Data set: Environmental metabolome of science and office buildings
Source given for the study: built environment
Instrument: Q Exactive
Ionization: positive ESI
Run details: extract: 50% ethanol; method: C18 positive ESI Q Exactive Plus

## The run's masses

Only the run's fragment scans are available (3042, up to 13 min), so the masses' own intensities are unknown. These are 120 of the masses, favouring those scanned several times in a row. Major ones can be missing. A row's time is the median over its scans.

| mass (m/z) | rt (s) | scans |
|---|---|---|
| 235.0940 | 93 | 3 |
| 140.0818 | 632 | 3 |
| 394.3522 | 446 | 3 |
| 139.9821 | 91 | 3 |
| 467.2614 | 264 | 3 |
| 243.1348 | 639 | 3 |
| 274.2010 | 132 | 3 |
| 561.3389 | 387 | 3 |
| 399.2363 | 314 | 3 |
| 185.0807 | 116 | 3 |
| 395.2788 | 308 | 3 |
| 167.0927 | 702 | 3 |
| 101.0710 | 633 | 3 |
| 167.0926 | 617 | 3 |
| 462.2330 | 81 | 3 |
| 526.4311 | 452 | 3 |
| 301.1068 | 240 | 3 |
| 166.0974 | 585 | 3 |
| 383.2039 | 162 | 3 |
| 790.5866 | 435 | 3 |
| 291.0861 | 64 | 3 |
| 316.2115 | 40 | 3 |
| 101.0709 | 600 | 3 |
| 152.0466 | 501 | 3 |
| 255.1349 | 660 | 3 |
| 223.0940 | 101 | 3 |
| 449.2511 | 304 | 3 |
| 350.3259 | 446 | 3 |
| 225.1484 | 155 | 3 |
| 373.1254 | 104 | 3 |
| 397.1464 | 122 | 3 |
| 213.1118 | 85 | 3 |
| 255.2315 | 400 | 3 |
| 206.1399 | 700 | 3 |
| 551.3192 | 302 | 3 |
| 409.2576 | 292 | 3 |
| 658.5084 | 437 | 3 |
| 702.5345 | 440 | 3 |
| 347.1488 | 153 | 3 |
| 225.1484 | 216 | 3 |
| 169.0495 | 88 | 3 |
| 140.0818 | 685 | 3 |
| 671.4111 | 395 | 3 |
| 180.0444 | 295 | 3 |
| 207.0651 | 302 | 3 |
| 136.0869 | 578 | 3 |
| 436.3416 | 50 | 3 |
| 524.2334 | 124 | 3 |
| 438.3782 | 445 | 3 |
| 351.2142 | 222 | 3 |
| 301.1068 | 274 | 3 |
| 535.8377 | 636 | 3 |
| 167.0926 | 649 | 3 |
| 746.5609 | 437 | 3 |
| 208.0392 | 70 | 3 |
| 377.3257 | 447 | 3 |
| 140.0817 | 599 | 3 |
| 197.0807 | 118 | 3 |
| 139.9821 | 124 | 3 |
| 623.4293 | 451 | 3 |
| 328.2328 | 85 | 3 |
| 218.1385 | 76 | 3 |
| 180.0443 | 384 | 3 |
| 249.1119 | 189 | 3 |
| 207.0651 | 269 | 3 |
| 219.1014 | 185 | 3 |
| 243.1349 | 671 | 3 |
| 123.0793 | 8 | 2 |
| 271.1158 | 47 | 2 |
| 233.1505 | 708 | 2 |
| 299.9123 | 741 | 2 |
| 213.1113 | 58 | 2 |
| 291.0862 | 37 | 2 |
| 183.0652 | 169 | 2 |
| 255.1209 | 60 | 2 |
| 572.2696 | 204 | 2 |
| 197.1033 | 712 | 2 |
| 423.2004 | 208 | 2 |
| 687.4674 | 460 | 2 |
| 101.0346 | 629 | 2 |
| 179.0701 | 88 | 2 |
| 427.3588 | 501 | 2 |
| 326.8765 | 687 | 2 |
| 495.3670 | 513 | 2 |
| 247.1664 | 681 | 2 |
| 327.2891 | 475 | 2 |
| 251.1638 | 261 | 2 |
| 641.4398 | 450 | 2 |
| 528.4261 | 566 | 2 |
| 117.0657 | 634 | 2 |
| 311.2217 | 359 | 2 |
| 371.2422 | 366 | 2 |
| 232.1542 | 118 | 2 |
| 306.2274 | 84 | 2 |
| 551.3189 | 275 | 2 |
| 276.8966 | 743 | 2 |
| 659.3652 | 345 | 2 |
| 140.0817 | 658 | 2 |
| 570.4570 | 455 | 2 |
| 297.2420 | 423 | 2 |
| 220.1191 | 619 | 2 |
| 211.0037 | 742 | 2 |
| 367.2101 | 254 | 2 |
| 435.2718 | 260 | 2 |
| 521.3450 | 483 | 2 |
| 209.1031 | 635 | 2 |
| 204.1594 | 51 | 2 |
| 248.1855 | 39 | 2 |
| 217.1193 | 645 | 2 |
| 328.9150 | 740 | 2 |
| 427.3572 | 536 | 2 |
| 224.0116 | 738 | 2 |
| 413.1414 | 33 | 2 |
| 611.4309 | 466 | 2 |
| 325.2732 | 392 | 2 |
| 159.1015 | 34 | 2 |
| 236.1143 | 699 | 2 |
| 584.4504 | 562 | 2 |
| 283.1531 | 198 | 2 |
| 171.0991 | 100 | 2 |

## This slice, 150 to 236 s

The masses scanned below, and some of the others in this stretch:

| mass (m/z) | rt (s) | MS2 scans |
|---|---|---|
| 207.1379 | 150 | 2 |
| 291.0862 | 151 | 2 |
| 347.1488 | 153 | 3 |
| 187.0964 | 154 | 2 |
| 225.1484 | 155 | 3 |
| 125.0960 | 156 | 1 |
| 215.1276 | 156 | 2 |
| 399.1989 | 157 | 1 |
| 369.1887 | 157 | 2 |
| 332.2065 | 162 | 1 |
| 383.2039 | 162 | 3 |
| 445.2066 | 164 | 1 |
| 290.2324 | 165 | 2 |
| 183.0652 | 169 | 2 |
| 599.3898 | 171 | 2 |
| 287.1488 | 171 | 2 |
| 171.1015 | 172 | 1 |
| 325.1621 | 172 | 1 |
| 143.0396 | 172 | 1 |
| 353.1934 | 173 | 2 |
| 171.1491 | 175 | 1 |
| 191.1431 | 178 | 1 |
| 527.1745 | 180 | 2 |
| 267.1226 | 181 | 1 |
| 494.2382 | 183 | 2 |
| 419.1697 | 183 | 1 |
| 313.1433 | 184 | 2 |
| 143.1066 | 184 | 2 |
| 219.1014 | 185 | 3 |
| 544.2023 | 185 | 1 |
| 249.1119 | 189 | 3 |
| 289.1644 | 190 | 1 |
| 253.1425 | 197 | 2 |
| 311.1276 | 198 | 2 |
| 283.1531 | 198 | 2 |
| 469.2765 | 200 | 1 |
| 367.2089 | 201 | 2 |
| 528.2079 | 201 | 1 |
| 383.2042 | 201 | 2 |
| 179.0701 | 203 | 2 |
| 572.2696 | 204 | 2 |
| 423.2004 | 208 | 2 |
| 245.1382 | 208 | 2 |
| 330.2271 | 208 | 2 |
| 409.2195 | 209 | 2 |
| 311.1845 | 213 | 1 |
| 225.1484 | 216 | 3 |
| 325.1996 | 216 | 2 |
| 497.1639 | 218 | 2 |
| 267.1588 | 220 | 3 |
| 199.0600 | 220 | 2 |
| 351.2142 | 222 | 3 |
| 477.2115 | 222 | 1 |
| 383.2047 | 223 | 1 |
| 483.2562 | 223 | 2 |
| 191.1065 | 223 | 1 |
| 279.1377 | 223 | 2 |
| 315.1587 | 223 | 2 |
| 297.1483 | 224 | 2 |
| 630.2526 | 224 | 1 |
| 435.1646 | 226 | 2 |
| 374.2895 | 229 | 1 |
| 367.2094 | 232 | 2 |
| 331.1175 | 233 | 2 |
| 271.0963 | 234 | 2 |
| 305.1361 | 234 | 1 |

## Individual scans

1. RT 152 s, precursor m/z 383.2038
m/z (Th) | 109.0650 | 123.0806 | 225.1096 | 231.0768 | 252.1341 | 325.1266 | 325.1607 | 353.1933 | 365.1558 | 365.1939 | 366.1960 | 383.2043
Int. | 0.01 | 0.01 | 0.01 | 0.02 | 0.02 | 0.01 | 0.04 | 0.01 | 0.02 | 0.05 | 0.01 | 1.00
C18H32NaO7+; most likely C18H32O7 as [M+Na]+. No structure assigned.

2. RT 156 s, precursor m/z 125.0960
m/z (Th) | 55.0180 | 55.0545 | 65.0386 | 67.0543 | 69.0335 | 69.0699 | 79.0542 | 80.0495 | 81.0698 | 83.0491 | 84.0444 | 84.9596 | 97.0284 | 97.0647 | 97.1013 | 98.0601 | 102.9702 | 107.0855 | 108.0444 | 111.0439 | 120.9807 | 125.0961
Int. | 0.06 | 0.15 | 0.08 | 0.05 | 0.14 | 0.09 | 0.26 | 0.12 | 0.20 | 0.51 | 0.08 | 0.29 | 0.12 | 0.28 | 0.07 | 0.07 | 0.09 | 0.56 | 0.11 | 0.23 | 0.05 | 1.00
C8H13O+; most likely C8H12O as [M+H]+. No structure assigned. Estimated probability 0.71.
Annotated peaks:
  55.0180 = C3H3O+ loss of C5H10
  55.0545 = C4H7+ loss of C4H6O
  65.0386 = C5H5+ loss of C3H8O
  67.0543 = C5H7+ loss of C3H6O
  69.0335 = C4H5O+ loss of C4H8
  69.0699 = C5H9+ loss of C3H4O
  79.0542 = C6H7+ loss of C2H6O
  81.0698 = C6H9+ loss of C2H4O
  83.0491 = C5H7O+ loss of C3H6
  97.0647 = C6H9O+ loss of C2H4
  97.1013 = C7H13+ loss of CO
  107.0855 = C8H11+ loss of H2O
Candidates for C8H12O [M+H]+, with the chance of each:
  octa-3,4-dien-2-one, CCCC=C=CC(C)=O, p=0.04
  2-propylcyclopent-3-en-1-one, CCCC1C=CCC1=O, p=0.03
  2-butylfuran, CCCCc1ccco1, p=0.03
  none of these, p=0.90

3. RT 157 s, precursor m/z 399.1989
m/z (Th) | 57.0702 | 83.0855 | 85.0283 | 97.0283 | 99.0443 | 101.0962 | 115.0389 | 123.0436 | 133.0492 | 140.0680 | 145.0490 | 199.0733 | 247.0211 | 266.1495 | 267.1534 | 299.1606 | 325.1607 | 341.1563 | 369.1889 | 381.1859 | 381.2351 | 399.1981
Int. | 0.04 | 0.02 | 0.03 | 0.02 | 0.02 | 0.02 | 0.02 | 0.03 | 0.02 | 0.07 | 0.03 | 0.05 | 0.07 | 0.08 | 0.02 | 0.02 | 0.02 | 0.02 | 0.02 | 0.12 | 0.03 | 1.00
C18H32NaO8+; most likely C18H32O8 as [M+Na]+. No structure assigned. Estimated probability 0.85.
Annotated peaks:
  57.0702 = C4H9+
  83.0855 = C6H11+
  85.0283 = C4H5O2+
  97.0283 = C5H5O2+
  99.0443 = C5H7O2+
  101.0962 = C6H13O+
  115.0389 = C5H7O3+
  123.0436 = C7H7O2+
  133.0492 = C5H9O4+
  145.0490 = C6H9O4+
  341.1563 = C15H26NaO7+ loss of C3H6O
  369.1889 = C17H30NaO7+ loss of CH2O
  399.1981 = precursor

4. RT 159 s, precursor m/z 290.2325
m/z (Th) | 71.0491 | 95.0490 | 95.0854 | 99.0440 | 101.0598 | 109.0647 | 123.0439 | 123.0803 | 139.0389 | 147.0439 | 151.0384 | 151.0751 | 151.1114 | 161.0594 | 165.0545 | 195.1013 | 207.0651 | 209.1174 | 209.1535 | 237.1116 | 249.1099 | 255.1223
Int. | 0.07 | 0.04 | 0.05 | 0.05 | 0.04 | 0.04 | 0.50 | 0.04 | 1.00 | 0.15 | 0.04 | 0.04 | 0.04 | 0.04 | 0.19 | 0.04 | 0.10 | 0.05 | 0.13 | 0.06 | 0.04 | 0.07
Small ions: 71.0491 C4H7O+. No formula scored well. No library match.

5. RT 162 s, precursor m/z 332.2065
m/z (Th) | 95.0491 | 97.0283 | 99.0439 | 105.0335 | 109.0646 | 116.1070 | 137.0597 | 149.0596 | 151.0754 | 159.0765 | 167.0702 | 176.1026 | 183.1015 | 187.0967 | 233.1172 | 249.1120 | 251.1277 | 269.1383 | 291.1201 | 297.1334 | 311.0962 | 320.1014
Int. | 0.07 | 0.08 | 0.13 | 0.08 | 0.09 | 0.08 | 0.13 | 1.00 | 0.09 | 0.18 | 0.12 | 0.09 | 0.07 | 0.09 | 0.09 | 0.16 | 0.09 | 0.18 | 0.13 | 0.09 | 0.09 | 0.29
Best ion formula, uncertain: C16H30NO6+. A better scan would help confirm this. Estimated probability 0.81.
Annotated peaks:
  95.0491 = C6H7O+
  97.0283 = C5H5O2+
  99.0439 = C5H7O2+
  105.0335 = C7H5O+
  109.0646 = C7H9O+
  137.0597 = C8H9O2+
  149.0596 = C9H9O2+
  151.0754 = C9H11O2+
  167.0702 = C9H11O3+
  183.1015 = C10H15O3+
  187.0967 = C9H15O4+
  233.1172 = C14H17O3+
  251.1277 = C14H19O4+
  269.1383 = C14H21O5+

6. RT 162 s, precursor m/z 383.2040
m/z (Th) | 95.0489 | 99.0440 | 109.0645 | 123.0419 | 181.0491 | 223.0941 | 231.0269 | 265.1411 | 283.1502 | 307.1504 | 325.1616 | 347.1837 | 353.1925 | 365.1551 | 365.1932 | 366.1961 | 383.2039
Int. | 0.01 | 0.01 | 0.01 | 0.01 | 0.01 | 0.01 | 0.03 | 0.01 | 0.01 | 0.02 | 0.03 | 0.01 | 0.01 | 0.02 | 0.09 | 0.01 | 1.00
C18H32NaO7+; most likely C18H32O7 as [M+Na]+. No structure assigned. Estimated probability 0.74.
Annotated peaks:
  95.0489 = C6H7O+
  99.0440 = C5H7O2+
  109.0645 = C7H9O+
  123.0419 = C5H8NaO2+
  181.0491 = C9H9O4+
  223.0941 = C10H16NaO4+
  265.1411 = C13H22NaO4+
  307.1504 = C15H24NaO5+ loss of C3H8O2
  325.1616 = C15H26NaO6+ loss of C3H6O
  353.1925 = C17H30NaO6+ loss of CH2O
  365.1932 = C18H30NaO6+ loss of H2O
  383.2039 = precursor

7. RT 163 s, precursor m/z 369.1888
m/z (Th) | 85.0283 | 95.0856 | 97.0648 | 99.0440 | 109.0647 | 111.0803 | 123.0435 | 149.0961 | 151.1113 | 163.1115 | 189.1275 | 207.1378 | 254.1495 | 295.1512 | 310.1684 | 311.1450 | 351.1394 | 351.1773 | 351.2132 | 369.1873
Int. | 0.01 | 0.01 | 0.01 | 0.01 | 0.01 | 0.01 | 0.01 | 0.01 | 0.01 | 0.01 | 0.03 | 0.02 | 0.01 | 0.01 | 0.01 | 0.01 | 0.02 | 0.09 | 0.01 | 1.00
Mass differences fit H2O to 351.1773. Ranked ion formulas (unconfirmed): C17H30NaO7+, score 0.50. The first would be C17H30O7 as [M+Na]+. Assuming C17H30NaO7+: assigned ions: 351.1773 C17H28NaO6+, 295.1512 C14H24NaO5+, 207.1378 C13H19O2+, 189.1275 C13H17O+, 163.1115 C11H15O+, 151.1113 C10H15O+, 149.0961 C10H13O+, 123.0435 C7H7O2+, 111.0803 C7H11O+, 109.0647 C7H9O+, 99.0440 C5H7O2+, 97.0648 C6H9O+, 95.0856 C7H11+, 85.0283 C4H5O2+. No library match.

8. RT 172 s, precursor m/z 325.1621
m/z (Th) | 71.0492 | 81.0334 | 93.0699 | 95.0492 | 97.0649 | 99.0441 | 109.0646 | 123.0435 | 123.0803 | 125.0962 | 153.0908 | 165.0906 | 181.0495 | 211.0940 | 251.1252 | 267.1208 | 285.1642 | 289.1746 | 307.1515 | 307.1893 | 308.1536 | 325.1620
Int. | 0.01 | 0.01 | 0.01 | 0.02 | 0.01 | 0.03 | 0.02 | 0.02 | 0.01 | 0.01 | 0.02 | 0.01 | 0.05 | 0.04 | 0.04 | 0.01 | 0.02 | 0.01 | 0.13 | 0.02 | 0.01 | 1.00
C15H26NaO6+; most likely C15H26O6 as [M+Na]+. No structure assigned. Estimated probability 0.85.
Annotated peaks:
  71.0492 = C4H7O+
  81.0334 = C5H5O+
  93.0699 = C7H9+
  95.0492 = C6H7O+
  97.0649 = C6H9O+
  99.0441 = C5H7O2+
  109.0646 = C7H9O+
  123.0435 = C7H7O2+
  153.0908 = C9H13O2+
  165.0906 = C10H13O2+
  211.0940 = C9H16NaO4+
  251.1252 = C12H20NaO4+ loss of C3H6O2
  267.1208 = C12H20NaO5+ loss of C3H6O
  307.1515 = C15H24NaO5+ loss of H2O
  325.1620 = precursor

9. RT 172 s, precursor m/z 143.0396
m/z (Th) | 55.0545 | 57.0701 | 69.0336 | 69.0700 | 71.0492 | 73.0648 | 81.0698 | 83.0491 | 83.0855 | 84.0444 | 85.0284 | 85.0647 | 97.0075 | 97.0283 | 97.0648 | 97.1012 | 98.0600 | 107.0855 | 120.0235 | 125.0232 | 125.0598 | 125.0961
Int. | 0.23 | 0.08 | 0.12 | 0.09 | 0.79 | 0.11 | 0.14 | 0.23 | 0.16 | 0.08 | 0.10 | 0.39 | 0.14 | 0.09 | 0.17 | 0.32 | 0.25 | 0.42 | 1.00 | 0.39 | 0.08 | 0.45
Small ions: 98.0600 C5H8NO+, 97.0648 C6H9O+, 84.0444 C4H6NO+, 83.0491 C5H7O+, 81.0698 C6H9+, 71.0492 C4H7O+, 69.0700 C5H9+, 69.0336 C4H5O+. No formula scored well. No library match.

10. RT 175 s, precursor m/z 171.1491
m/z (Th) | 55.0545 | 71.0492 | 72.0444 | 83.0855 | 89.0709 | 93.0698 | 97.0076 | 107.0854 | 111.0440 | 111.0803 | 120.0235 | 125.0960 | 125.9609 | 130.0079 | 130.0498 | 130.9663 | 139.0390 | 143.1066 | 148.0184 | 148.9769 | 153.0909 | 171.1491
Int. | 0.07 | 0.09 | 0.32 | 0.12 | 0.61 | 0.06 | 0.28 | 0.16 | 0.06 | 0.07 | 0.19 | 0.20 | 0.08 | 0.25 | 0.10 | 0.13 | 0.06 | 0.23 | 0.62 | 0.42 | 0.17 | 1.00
The ion is C9H19N2O+. A better scan would help confirm this.

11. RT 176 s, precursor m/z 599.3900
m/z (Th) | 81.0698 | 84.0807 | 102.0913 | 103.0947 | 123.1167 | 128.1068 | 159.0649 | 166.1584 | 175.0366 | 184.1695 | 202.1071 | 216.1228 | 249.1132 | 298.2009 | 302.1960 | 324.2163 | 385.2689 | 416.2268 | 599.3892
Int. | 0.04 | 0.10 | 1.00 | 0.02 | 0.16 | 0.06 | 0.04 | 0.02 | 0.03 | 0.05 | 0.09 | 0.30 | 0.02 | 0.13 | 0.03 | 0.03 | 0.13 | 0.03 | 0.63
Ranked ion formulas (unconfirmed): C31H55N2O9+, score 0.75. Assuming C31H55N2O9+: fragment formulas: 385.2689 C20H37N2O5+, 298.2009 C16H28NO4+, 216.1228 C10H18NO4+, 202.1071 C9H16NO4+, 184.1695 C11H22NO+, 159.0649 C7H11O4+, 128.1068 C7H14NO+, 123.1167 C9H15+, 102.0913 C5H12NO+, 84.0807 C5H10N+. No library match.

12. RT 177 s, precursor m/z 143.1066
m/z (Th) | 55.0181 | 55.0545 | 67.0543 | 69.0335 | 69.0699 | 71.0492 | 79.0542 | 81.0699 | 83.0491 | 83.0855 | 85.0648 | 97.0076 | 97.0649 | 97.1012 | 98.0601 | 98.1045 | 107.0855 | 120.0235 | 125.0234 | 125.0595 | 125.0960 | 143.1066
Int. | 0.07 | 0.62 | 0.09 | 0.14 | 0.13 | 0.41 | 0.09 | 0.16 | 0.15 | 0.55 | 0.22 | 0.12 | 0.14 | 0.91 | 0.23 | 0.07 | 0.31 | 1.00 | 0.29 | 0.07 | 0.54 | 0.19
C8H15O2+; most likely C8H14O2 as [M+H]+. No structure assigned. Estimated probability 0.76.
Annotated peaks:
  55.0181 = C3H3O+ loss of C5H12O
  55.0545 = C4H7+ loss of C4H8O2
  67.0543 = C5H7+ loss of C3H8O2
  69.0335 = C4H5O+ loss of C4H10O
  69.0699 = C5H9+ loss of C3H6O2
  71.0492 = C4H7O+ loss of C4H8O
  79.0542 = C6H7+
  81.0699 = C6H9+ loss of C2H6O2
  83.0491 = C5H7O+ loss of C3H8O
  83.0855 = C6H11+ loss of C2H4O2
  85.0648 = C5H9O+ loss of C3H6O
  97.0649 = C6H9O+ loss of C2H6O
  97.1012 = C7H13+ loss of CH2O2
  107.0855 = C8H11+ loss of 2 H2O
  143.1066 = precursor
Candidates for C8H14O2 [M+H]+, with the chance of each:
  CCCC1CCCC(=O)O1, p=0.06
  gamma-Octanolactone, CCCCC1CCC(=O)O1, p=0.04
  none of these, p=0.90

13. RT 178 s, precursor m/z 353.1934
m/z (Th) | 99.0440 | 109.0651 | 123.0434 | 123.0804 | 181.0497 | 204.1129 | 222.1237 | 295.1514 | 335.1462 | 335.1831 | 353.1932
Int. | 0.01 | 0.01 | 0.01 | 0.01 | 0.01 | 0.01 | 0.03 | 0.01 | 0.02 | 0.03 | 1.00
Best ion formula, uncertain: C17H30NaO6+. A better scan would help confirm this. Estimated probability 0.87.
Annotated peaks:
  99.0440 = C5H7O2+
  109.0651 = C7H9O+
  123.0434 = C7H7O2+
  181.0497 = C9H9O4+
  295.1514 = C14H24NaO5+ loss of C3H6O
  335.1831 = C17H28NaO5+ loss of H2O
  353.1932 = precursor

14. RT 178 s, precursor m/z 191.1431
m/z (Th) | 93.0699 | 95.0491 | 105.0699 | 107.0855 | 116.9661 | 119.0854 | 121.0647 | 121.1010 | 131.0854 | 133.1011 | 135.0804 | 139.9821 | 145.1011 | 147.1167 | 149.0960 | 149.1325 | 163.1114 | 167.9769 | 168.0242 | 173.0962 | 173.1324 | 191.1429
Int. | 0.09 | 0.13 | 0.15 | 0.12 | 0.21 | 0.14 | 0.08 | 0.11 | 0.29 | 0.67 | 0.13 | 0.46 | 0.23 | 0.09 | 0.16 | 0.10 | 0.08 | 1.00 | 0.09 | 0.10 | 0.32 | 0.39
The ion is C13H19O+. Estimated probability 1.00.
Annotated peaks:
  93.0699 = C7H9+ loss of C6H10O
  95.0491 = C6H7O+ loss of C7H12
  105.0699 = C8H9+ loss of C5H10O
  107.0855 = C8H11+ loss of C5H8O
  119.0854 = C9H11+ loss of C4H8O
  121.0647 = C8H9O+ loss of C5H10
  131.0854 = C10H11+ loss of C3H8O
  133.1011 = C10H13+ loss of C3H6O
  135.0804 = C9H11O+ loss of C4H8
  145.1011 = C11H13+ loss of C2H6O
  147.1167 = C11H15+ loss of C2H4O
  149.0960 = C10H13O+ loss of C3H6
  149.1325 = C11H17+ loss of C2H2O
  163.1114 = C11H15O+ loss of C2H4
  173.1324 = C13H17+ loss of H2O
  191.1429 = precursor

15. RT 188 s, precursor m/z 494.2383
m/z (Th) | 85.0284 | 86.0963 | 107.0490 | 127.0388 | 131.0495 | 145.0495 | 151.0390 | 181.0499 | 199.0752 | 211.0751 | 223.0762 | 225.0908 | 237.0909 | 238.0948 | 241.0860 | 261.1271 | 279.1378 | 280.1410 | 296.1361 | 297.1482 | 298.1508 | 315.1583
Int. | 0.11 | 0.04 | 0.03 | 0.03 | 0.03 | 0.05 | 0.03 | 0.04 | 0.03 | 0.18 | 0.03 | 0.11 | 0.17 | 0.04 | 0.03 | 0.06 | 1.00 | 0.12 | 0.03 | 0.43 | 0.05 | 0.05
C25H36NO9+; most likely C25H32O9 as [M+NH4]+. No structure assigned.

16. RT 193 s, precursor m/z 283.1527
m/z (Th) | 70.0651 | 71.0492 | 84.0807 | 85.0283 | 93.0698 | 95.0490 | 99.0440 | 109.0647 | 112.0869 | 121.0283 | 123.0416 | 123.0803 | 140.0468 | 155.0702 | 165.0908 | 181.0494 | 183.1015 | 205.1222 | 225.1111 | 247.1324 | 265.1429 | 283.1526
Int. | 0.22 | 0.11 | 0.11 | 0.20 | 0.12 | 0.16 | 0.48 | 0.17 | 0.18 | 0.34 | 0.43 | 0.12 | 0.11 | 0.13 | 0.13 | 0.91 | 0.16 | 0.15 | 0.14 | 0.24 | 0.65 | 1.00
Mass differences fit H2O to 265.1429, 2 H2O to 247.1324. Small ions: 155.0702 C8H11O3+, 112.0869 C5H10N3+, 109.0647 C7H9O+, 99.0440 C5H7O2+, 95.0490 C6H7O+, 93.0698 C7H9+, 85.0283 C4H5O2+, 84.0807 C5H10N+, 71.0492 C4H7O+, 70.0651 C4H8N+. Possible markers: 70.0651 (proline immonium). No formula scored well. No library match.

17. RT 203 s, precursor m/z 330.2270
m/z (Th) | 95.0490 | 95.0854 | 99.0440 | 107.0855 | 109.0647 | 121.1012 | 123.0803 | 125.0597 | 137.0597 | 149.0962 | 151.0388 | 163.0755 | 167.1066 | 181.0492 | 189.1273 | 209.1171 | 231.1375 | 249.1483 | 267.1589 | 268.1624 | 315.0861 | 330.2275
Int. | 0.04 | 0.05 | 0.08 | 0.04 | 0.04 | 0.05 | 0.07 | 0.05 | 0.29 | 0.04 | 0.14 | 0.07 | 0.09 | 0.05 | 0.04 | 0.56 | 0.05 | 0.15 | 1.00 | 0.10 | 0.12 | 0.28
C17H32NO5+; most likely C17H28O5 as [M+NH4]+. No structure assigned. Estimated probability 0.74.
Annotated peaks:
  95.0490 = C6H7O+
  95.0854 = C7H11+
  99.0440 = C5H7O2+
  107.0855 = C8H11+
  109.0647 = C7H9O+
  125.0597 = C7H9O2+
  137.0597 = C8H9O2+
  149.0962 = C10H13O+
  151.0388 = C8H7O3+
  163.0755 = C10H11O2+
  167.1066 = C10H15O2+
  181.0492 = C9H9O4+
  231.1375 = C15H19O2+
  249.1483 = C15H21O3+
  267.1589 = C15H23O4+
  330.2275 = precursor
Candidates for C17H28O5 [M+NH4]+, with the chance of each:
  Arteether, CCOC1OC2OC3(C)CCC4C(C)CCC(C1C)C24OO3, p=0.23
  none of these, p=0.77

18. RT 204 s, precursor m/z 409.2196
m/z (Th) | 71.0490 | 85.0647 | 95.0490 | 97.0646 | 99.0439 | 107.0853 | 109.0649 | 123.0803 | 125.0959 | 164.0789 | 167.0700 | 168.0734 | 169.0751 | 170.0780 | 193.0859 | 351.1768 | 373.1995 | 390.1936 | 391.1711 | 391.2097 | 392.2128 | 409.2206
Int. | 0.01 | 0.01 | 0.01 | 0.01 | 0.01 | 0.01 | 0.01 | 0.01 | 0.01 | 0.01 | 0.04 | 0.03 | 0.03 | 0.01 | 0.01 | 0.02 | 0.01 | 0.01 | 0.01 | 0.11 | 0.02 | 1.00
C20H34NaO7+; most likely C20H34O7 as [M+Na]+. No structure assigned. A better scan would help confirm this. Estimated probability 0.90.
Annotated peaks:
  71.0490 = C4H7O+
  85.0647 = C5H9O+
  95.0490 = C6H7O+
  97.0646 = C6H9O+
  99.0439 = C5H7O2+
  107.0853 = C8H11+
  109.0649 = C7H9O+
  167.0700 = C9H11O3+
  193.0859 = C11H13O3+
  351.1768 = C17H28NaO6+ loss of C3H6O
  391.2097 = C20H32NaO6+ loss of H2O
  409.2206 = precursor

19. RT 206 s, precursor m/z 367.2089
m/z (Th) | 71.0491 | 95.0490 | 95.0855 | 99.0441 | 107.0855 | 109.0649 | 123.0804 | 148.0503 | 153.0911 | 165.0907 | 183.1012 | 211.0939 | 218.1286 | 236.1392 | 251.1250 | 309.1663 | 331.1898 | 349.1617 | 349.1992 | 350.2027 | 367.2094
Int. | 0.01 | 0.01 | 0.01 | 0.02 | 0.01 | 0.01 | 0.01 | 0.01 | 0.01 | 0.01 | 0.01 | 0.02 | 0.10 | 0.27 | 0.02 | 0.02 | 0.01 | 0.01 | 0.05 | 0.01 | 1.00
The ion is C18H32NaO6+.

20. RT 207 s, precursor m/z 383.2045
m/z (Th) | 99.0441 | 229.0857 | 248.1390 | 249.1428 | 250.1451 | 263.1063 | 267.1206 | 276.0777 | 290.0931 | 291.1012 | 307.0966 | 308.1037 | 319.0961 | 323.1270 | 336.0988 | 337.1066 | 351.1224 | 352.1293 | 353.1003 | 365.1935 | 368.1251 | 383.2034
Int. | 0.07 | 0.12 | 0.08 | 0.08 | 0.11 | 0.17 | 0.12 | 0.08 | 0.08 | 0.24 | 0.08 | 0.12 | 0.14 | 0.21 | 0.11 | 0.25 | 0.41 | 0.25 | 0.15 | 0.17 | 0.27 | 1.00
Best ion formula, uncertain: C18H32NaO7+. A better scan would help confirm this.

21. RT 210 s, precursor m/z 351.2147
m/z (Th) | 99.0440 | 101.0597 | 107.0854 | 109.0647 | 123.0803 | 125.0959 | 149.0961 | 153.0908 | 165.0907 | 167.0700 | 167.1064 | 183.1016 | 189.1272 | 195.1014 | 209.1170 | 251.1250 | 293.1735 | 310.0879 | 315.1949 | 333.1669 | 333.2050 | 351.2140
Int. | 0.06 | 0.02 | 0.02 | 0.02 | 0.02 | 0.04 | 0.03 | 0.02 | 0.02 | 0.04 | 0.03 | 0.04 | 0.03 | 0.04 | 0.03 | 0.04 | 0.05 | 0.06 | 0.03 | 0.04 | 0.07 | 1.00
Mass differences fit H2O to 333.2050. Small ions: 149.0961 C10H13O+, 109.0647 C7H9O+, 107.0854 C8H11+, 101.0597 C5H9O2+, 99.0440 C5H7O2+. No formula scored well. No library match.

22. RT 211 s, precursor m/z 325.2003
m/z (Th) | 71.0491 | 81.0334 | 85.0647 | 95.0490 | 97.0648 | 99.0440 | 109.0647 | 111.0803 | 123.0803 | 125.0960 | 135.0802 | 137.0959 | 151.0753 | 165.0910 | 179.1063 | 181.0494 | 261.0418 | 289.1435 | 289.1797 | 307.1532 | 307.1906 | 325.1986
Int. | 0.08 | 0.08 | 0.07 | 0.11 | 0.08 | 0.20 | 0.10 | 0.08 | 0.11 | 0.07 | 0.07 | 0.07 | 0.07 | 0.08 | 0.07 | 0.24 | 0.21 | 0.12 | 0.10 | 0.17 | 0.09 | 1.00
Mass differences fit H2O to 307.1906, 2 H2O to 289.1797. Small ions: 165.0910 C10H13O2+, 151.0753 C9H11O2+, 137.0959 C9H13O+, 135.0802 C9H11O+, 111.0803 C7H11O+, 109.0647 C7H9O+, 99.0440 C5H7O2+, 97.0648 C6H9O+, 95.0490 C6H7O+, 85.0647 C5H9O+, 81.0334 C5H5O+, 71.0491 C4H7O+. No formula scored well. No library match.

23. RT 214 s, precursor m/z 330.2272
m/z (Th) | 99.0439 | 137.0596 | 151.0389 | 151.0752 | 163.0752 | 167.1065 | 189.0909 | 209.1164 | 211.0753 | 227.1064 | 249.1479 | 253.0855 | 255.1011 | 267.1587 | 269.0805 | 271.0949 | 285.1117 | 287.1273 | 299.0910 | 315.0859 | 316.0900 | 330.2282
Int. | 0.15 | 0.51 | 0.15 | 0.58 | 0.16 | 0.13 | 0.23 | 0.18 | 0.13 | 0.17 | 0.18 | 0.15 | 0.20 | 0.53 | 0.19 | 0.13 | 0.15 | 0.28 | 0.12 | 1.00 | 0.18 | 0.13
C17H32NO5+; most likely C17H28O5 as [M+NH4]+. No structure assigned.

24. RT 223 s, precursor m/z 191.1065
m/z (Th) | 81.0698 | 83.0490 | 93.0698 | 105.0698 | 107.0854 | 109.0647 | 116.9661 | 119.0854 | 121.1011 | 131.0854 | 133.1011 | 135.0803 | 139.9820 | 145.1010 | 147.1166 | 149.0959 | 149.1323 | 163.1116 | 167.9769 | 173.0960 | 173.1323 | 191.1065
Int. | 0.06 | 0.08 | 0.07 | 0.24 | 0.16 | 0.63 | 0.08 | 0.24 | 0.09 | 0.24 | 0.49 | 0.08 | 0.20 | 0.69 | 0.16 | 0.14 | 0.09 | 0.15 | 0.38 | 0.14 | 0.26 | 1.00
The ion is C12H15O2+. Estimated probability 1.00.
Annotated peaks:
  81.0698 = C6H9+
  83.0490 = C5H7O+
  93.0698 = C7H9+ loss of C5H6O2
  105.0698 = C8H9+ loss of C4H6O2
  107.0854 = C8H11+ loss of C4H4O2
  109.0647 = C7H9O+ loss of C5H6O
  119.0854 = C9H11+ loss of C3H4O2
  131.0854 = C10H11+ loss of C2H4O2
  133.1011 = C10H13+ loss of C2H2O2
  135.0803 = C9H11O+ loss of C3H4O
  145.1010 = C11H13+ loss of CH2O2
  147.1166 = C11H15+ loss of CO2
  149.0959 = C10H13O+ loss of C2H2O
  163.1116 = C11H15O+ loss of CO
  173.0960 = C12H13O+ loss of H2O
  191.1065 = precursor

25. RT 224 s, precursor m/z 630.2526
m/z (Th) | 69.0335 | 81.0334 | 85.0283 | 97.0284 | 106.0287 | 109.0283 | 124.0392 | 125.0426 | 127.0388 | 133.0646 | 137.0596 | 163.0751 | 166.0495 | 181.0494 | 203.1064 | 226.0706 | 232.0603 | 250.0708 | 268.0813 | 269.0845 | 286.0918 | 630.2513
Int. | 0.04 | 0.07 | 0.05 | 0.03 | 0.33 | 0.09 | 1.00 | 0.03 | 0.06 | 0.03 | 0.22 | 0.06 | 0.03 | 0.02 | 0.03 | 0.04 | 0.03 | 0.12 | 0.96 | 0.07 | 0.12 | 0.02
The ion is C32H40NO12+. Estimated probability 0.99.
Annotated peaks:
  69.0335 = C4H5O+
  81.0334 = C5H5O+
  85.0283 = C4H5O2+
  106.0287 = C6H4NO+
  109.0283 = C6H5O2+
  124.0392 = C6H6NO2+
  127.0388 = C6H7O3+
  137.0596 = C8H9O2+
  163.0751 = C10H11O2+
  226.0706 = C10H12NO5+
  250.0708 = C12H12NO5+
  268.0813 = C12H14NO6+
  286.0918 = C12H16NO7+
  630.2513 = precursor

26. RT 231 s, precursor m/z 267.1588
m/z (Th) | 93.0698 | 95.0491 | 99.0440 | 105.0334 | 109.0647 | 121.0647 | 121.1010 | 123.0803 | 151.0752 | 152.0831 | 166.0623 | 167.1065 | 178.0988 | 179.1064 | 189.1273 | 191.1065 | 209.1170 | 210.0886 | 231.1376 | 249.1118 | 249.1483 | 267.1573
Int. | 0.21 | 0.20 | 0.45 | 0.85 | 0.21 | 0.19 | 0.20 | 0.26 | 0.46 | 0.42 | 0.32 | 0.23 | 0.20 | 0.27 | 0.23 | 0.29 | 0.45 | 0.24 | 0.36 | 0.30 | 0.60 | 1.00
The ion is C15H23O4+. Estimated probability 0.99.
Annotated peaks:
  93.0698 = C7H9+
  95.0491 = C6H7O+
  99.0440 = C5H7O2+
  105.0334 = C7H5O+
  109.0647 = C7H9O+
  121.0647 = C8H9O+
  151.0752 = C9H11O2+
  152.0831 = C9H12O2+•
  166.0623 = C9H10O3+•
  167.1065 = C10H15O2+
  178.0988 = C11H14O2+•
  179.1064 = C11H15O2+ loss of C4H8O2
  189.1273 = C13H17O+ loss of C2H6O3
  191.1065 = C12H15O2+ loss of C3H8O2
  209.1170 = C12H17O3+ loss of C3H6O
  210.0886 = C11H14O4+•
  231.1376 = C15H19O2+ loss of 2 H2O
  249.1483 = C15H21O3+ loss of H2O
  267.1573 = precursor

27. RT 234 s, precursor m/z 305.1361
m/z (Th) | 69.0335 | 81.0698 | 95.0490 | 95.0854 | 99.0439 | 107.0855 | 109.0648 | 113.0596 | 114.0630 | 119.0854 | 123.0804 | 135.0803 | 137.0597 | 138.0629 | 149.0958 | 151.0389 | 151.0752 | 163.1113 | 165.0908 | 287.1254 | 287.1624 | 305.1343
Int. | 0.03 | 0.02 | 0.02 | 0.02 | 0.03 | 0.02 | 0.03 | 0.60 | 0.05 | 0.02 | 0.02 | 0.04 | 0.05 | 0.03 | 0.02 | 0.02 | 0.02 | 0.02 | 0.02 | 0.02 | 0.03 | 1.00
C15H22NaO5+; most likely C15H22O5 as [M+Na]+. No structure assigned. Estimated probability 0.90.
Annotated peaks:
  69.0335 = C4H5O+
  99.0439 = C5H7O2+
  109.0648 = C7H9O+
  113.0596 = C6H9O2+
  135.0803 = C9H11O+
  137.0597 = C8H9O2+
  305.1343 = precursor

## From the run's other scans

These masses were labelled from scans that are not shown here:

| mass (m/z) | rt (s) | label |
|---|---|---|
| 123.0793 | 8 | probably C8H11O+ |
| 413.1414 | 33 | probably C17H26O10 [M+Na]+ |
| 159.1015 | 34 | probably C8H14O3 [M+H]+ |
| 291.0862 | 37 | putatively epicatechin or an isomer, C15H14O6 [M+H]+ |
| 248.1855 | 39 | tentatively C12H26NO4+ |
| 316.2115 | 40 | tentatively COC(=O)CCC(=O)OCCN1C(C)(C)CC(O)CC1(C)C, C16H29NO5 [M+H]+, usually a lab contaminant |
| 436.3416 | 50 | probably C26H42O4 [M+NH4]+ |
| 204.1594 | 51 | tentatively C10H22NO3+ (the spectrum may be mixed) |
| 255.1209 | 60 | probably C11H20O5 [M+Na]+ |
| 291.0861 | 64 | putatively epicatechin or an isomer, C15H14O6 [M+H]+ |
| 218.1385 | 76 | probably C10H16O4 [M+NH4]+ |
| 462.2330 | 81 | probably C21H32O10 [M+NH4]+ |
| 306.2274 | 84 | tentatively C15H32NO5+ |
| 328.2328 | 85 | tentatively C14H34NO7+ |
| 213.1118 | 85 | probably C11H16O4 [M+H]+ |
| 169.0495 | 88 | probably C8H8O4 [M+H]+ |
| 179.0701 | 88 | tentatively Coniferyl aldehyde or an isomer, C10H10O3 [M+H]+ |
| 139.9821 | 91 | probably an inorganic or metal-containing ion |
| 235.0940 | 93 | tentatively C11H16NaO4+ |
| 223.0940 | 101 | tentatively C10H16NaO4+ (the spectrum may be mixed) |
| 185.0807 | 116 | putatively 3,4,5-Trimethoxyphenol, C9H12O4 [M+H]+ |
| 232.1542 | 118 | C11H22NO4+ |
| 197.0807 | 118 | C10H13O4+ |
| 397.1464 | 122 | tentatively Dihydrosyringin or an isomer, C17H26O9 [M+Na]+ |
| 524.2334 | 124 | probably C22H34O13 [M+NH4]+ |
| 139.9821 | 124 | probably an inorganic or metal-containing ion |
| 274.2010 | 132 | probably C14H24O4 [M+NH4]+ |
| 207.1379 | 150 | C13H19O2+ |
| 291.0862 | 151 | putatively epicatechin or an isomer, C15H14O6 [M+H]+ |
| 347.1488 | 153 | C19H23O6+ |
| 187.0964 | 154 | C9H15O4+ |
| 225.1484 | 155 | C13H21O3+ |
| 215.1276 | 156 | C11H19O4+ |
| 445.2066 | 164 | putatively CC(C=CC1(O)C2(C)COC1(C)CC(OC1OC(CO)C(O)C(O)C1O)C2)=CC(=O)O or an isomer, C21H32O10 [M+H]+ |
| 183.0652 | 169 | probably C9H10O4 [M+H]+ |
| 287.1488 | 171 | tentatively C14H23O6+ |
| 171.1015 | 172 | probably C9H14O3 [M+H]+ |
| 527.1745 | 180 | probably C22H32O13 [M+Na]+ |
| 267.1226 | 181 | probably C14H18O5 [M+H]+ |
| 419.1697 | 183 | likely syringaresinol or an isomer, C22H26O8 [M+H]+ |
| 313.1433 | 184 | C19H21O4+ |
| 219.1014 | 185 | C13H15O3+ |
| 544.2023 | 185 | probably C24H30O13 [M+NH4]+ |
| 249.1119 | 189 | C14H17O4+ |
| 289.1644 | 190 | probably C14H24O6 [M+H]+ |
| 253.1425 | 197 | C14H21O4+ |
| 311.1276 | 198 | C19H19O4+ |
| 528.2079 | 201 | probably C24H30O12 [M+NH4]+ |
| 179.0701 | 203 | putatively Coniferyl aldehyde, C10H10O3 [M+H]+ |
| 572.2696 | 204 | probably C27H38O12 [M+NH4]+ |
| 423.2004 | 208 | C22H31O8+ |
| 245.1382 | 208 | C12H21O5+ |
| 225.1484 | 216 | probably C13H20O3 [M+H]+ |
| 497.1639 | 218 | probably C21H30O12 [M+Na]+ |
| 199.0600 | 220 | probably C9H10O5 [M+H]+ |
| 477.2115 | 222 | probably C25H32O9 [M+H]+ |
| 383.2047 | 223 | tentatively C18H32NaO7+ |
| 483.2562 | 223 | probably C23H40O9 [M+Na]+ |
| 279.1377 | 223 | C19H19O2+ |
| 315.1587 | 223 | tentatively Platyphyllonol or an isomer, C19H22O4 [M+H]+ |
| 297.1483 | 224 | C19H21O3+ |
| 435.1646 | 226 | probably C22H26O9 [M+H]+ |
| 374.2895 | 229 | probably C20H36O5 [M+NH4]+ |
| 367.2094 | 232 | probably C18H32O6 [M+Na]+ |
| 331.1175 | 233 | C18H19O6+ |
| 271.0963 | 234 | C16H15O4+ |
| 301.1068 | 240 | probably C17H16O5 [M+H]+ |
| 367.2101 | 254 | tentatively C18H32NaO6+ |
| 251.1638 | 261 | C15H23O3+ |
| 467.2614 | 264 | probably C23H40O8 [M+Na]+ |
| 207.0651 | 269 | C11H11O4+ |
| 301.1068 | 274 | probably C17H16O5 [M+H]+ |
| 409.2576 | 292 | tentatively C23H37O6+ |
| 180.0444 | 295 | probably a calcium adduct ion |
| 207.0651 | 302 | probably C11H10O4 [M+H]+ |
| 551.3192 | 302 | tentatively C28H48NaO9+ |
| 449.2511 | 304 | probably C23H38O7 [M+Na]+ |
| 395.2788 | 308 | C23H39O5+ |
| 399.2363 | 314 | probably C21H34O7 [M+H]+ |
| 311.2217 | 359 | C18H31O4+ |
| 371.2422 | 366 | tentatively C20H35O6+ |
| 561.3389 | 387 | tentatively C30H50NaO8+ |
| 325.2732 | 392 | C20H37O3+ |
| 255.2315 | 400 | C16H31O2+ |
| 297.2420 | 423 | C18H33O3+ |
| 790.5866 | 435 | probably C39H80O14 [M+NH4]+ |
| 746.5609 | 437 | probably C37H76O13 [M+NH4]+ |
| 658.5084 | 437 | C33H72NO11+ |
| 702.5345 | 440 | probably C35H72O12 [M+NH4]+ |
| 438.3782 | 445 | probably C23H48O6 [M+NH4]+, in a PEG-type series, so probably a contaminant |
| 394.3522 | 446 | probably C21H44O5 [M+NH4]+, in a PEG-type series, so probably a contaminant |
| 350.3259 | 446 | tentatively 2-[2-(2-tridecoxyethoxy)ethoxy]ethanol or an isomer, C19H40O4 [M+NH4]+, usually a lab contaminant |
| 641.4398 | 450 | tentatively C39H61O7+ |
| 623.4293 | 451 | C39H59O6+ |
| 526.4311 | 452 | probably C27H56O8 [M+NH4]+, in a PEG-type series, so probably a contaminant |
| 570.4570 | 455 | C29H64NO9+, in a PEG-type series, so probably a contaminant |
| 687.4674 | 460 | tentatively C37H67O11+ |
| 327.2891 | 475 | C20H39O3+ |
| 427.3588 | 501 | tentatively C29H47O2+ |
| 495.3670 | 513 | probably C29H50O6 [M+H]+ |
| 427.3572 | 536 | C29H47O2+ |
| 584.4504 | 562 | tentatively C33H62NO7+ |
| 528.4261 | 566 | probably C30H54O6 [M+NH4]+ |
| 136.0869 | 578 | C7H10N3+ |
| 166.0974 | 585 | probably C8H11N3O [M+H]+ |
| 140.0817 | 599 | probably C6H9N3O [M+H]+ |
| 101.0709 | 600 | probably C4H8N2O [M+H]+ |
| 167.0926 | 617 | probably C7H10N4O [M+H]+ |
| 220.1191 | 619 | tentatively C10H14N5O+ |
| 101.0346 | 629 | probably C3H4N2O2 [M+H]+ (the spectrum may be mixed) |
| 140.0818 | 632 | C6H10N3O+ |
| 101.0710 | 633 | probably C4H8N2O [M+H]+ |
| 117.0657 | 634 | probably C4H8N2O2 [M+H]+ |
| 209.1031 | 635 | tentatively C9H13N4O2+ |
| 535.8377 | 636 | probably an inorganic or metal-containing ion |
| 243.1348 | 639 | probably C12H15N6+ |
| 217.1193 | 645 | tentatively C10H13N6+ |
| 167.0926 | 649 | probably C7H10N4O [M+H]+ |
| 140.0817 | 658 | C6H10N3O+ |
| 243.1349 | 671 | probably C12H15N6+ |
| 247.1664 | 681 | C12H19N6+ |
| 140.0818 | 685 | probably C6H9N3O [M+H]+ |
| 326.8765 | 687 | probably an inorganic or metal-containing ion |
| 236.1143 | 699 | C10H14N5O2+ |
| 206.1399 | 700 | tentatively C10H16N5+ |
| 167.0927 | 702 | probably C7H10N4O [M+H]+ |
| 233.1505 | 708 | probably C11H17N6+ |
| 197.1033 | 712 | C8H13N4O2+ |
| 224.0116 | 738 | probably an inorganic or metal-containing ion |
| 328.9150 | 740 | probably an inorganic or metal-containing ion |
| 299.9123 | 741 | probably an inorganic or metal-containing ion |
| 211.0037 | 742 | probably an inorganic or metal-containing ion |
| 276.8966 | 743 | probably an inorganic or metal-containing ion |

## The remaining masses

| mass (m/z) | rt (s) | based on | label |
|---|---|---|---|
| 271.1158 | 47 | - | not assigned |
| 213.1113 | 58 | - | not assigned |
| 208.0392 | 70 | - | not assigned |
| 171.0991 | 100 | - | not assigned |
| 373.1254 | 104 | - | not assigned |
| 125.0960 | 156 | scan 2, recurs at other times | probably C8H12O [M+H]+ (perhaps background, or a peak's tail) |
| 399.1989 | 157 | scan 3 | probably C18H32O8 [M+Na]+ |
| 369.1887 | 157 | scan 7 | not assigned |
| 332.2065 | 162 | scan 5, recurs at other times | tentatively C16H30NO6+ (perhaps background, or a peak's tail) |
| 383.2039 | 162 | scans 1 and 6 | probably C18H32O7 [M+Na]+ |
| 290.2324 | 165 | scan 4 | not assigned |
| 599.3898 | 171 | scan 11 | not assigned |
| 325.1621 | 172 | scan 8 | probably C15H26O6 [M+Na]+ |
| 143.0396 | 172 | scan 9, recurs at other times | not assigned (perhaps background, or a peak's tail) |
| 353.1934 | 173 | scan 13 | tentatively C17H30NaO6+ |
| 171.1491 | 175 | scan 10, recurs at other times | probably C9H19N2O+ (perhaps background, or a peak's tail) |
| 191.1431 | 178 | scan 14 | C13H19O+ |
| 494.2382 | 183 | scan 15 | probably C25H32O9 [M+NH4]+ |
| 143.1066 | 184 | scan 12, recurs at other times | probably C8H14O2 [M+H]+ (perhaps background, or a peak's tail) |
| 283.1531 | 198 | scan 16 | not assigned |
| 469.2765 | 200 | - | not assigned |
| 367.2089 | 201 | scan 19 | probably C18H32NaO6+ |
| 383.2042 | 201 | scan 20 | tentatively C18H32NaO7+ |
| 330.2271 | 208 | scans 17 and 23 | probably C17H28O5 [M+NH4]+ |
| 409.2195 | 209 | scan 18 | probably C20H34O7 [M+Na]+ |
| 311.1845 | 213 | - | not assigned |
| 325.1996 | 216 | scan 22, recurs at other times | not assigned (perhaps background, or a peak's tail) |
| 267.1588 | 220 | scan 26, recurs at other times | C15H23O4+ (perhaps background, or a peak's tail) |
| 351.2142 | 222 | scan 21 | not assigned |
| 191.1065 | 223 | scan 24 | C12H15O2+ |
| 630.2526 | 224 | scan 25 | C32H40NO12+ |
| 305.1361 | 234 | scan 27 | probably C15H22O5 [M+Na]+ |
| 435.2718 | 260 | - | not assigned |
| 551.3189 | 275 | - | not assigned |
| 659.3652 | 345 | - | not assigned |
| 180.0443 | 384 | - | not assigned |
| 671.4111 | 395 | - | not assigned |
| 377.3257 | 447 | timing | probably [M+H]+ of the molecule that gives 394.3522 (C21H44O5), in a PEG-type series, so probably a contaminant |
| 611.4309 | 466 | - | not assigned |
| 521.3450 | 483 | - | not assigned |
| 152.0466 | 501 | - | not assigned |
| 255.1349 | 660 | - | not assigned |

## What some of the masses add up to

- At 446 s, 2 masses probably come from one molecule, C21H44O5, in a PEG-type series, so probably a contaminant: 394.3522 [M+NH4]+ and 377.3257 [M+H]+.